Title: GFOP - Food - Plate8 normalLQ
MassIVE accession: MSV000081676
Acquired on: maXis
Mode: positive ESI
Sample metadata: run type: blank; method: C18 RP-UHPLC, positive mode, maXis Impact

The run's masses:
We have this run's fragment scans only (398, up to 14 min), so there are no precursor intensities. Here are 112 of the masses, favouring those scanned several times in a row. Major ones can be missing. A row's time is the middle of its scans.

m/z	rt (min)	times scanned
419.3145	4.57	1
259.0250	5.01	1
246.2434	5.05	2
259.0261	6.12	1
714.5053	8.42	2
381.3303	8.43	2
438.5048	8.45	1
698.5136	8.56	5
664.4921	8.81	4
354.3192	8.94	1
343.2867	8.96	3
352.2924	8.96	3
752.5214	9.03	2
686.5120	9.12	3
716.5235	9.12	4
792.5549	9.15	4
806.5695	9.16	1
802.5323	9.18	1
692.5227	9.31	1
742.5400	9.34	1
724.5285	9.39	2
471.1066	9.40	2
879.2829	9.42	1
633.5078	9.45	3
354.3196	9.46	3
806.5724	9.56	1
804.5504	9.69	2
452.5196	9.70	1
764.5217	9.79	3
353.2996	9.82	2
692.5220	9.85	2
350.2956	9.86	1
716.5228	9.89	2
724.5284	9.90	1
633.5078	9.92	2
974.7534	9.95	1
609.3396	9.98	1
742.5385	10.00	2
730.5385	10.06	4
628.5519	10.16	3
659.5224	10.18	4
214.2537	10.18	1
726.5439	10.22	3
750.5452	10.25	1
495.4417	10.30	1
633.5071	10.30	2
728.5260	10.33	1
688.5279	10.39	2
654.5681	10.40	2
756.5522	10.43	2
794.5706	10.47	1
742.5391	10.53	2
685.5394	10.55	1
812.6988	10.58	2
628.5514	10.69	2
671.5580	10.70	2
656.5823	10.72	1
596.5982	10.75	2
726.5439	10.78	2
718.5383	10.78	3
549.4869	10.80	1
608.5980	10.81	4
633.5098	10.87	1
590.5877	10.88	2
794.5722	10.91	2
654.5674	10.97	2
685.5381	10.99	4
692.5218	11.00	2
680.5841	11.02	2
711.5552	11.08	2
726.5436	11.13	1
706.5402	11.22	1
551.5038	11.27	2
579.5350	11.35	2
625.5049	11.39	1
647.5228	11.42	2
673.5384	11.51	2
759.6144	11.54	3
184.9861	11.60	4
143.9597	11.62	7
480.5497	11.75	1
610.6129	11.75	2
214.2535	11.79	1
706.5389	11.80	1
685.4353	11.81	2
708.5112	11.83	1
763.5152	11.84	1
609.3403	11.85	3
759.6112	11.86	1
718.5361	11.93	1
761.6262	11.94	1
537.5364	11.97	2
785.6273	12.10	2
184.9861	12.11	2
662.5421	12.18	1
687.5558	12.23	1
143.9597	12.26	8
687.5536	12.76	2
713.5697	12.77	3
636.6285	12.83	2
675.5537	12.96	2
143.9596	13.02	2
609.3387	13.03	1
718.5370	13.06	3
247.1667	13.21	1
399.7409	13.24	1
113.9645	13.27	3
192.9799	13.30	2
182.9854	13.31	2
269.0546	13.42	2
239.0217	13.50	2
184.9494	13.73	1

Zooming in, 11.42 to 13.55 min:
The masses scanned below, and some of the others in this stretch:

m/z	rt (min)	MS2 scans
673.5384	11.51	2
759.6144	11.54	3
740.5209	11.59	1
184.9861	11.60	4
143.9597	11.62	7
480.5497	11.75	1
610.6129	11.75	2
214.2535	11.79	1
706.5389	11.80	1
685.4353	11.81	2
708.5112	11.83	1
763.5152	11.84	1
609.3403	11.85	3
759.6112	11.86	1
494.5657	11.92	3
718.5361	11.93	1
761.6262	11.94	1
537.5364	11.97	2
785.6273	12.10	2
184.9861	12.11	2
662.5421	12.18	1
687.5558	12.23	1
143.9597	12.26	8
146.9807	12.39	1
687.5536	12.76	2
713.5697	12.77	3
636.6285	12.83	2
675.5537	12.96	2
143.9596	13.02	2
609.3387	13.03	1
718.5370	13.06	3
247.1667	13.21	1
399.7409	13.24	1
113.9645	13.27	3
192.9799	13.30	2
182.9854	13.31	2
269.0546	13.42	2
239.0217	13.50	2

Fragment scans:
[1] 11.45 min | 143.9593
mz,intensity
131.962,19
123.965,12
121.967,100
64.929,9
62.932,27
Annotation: Likely inorganic or metal-containing ion.

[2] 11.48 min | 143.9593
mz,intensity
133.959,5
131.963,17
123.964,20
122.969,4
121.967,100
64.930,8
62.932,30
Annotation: Likely inorganic or metal-containing ion.

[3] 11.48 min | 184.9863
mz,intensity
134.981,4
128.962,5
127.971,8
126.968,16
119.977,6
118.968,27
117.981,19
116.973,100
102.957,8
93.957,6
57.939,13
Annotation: Likely inorganic or metal-containing ion.

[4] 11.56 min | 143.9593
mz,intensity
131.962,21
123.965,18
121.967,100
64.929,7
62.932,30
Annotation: Likely inorganic or metal-containing ion.

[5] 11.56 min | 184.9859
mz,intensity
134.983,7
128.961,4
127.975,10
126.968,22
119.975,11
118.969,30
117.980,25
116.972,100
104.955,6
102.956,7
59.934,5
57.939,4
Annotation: Likely inorganic or metal-containing ion.

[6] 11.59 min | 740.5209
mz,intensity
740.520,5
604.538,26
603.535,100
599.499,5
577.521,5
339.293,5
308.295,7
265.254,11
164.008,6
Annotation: Ion formula probably C41H75NO8P+. This scan alone may not settle the call.
Fragment ions: 265.254 C18H33O+; 308.295 C20H38NO+; 577.521 C37H69O4+ (loss of C4H6NO4P); 603.535 C39H71O4+ (loss of C2H4NO4P); 740.520 precursor

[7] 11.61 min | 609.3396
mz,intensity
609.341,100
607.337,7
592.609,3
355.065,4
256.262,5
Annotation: Likely siloxane background ion. This scan alone may not settle the call.

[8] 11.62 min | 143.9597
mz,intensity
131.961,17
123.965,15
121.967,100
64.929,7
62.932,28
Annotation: Likely inorganic or metal-containing ion.

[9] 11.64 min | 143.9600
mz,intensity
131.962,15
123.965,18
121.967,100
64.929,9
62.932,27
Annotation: Likely inorganic or metal-containing ion.

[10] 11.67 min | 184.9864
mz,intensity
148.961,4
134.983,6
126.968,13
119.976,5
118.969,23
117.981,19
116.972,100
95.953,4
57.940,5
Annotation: Likely inorganic or metal-containing ion.

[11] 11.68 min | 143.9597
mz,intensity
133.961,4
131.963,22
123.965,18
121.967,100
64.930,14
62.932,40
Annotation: Likely inorganic or metal-containing ion.

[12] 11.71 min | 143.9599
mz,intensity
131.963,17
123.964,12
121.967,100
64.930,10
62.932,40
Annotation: Likely inorganic or metal-containing ion.

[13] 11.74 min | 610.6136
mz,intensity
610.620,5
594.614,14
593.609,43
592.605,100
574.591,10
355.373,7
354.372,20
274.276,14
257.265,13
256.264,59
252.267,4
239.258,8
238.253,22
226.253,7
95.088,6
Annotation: Tentatively the lipid Cer 39:0;O2 (C39H79NO3, [M+H]+).
Fragment ions: 226.253 C15H32N+; 238.253 C16H32N+; 252.267 C17H34N+; 256.264 C16H34NO+; 354.372 C23H48NO+; 574.591 C39H76NO+ (loss of 2 H2O); 592.605 C39H78NO2+ (loss of H2O); 610.620 precursor

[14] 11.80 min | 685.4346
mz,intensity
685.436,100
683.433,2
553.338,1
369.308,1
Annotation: Composition C42H63NaO4P+; not identified further. This ion alone may not settle the call.

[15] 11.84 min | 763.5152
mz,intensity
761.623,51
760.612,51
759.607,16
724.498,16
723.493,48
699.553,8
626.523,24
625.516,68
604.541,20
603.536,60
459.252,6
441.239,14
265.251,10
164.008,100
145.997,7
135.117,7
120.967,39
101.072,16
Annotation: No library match. Formula: undetermined.

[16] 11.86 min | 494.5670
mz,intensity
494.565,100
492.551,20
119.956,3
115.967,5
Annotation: Likely inorganic or metal-containing ion.

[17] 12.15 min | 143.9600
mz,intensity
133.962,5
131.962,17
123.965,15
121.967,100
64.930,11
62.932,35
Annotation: Likely inorganic or metal-containing ion.

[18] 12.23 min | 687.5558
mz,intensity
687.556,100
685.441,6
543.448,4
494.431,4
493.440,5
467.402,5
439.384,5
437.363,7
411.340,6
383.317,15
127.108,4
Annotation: Ion formula probably C43H75O6+.

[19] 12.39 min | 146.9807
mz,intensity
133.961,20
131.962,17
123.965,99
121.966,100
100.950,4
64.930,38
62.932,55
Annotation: Likely inorganic or metal-containing ion.

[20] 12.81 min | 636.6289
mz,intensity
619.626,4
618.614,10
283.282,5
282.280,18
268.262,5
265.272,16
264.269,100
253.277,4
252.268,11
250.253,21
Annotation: Cer 18:1;O2/23:0, C41H81NO3, [M+H]+; ceramide by its class-specific fragments. Double-bond positions are not determined.
Fragment ions: 250.253 C17H32N+; 252.268 C17H34N+; 264.269 C18H34N+; 282.280 C18H36NO+

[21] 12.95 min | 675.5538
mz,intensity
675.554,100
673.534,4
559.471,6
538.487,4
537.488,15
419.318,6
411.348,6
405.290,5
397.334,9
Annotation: Ion formula probably C40H76NaO6+.

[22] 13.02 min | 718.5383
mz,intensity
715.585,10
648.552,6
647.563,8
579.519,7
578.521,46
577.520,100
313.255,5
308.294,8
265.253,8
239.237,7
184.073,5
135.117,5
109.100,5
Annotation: Composition C39H77NO8P+; not identified further. Likely class: Glycerophospholipids.
Fragment ions: 135.117 C10H15+; 184.073 C5H15NO4P+; 239.237 C16H31O+; 265.253 C18H33O+; 308.294 C20H38NO+; 577.520 C37H69O4+ (loss of C2H8NO4P)

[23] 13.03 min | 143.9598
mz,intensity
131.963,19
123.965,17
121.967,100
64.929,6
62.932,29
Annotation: Likely inorganic or metal-containing ion.

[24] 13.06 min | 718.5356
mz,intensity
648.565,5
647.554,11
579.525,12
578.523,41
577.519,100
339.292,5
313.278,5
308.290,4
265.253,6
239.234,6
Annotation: [M+H]+ of PE 34:1, C39H76NO8P (rule-based lipid annotation). Sum composition; the individual chains are not resolved.
Fragment ions: 265.253 C18H33O+; 577.519 C37H69O4+ (loss of C2H8NO4P)

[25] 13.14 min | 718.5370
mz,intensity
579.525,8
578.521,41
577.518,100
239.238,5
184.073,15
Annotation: Composition C39H77NO8P+; not identified further. Likely class: Glycerophospholipids.
Fragment ions: 184.073 C5H15NO4P+; 239.238 C16H31O+; 577.518 C37H69O4+ (loss of C2H8NO4P)

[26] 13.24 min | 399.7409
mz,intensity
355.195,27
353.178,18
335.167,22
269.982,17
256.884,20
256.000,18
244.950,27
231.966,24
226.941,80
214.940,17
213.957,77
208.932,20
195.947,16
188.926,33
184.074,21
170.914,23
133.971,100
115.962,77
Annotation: Likely inorganic or metal-containing ion.

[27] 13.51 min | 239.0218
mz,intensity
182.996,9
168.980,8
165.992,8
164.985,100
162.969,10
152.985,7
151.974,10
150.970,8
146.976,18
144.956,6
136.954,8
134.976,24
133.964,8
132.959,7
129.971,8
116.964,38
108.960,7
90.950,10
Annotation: Likely inorganic or metal-containing ion.

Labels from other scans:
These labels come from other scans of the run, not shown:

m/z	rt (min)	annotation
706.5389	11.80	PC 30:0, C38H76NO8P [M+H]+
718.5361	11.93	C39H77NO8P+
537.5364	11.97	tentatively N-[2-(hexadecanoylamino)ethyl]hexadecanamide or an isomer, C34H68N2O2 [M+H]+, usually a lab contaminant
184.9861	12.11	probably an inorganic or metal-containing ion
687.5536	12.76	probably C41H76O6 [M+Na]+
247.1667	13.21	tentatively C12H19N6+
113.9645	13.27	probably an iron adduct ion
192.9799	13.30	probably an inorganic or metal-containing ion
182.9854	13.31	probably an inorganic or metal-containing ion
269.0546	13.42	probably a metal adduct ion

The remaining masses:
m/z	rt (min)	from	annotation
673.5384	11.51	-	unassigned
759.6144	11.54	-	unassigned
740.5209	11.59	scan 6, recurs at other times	tentatively C41H75NO8P+ (perhaps background, or a peak's tail)
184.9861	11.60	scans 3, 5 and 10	probably an inorganic or metal-containing ion
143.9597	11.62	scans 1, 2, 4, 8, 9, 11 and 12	probably an inorganic or metal-containing ion
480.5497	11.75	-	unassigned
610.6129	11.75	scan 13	tentatively Cer 39:0;O2, C39H79NO3 [M+H]+
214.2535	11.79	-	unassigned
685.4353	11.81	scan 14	probably C42H63NaO4P+
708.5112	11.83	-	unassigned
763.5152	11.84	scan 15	unassigned
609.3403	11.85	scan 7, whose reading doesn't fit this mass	unassigned
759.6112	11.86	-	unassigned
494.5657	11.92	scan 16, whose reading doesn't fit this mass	unassigned
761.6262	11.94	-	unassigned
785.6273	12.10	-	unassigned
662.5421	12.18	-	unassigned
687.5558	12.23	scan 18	tentatively C43H75O6+
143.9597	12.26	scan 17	probably an inorganic or metal-containing ion
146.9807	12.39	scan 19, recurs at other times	probably an inorganic or metal-containing ion (perhaps background, or a peak's tail)
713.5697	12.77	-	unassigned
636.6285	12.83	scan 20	Cer 18:1;O2/23:0, C41H81NO3 [M+H]+
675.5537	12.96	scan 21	tentatively C40H76NaO6+
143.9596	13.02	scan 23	probably an inorganic or metal-containing ion
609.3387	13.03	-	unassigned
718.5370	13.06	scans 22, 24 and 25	PE 34:1, C39H76NO8P [M+H]+
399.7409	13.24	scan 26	probably an inorganic or metal-containing ion
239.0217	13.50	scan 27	probably an inorganic or metal-containing ion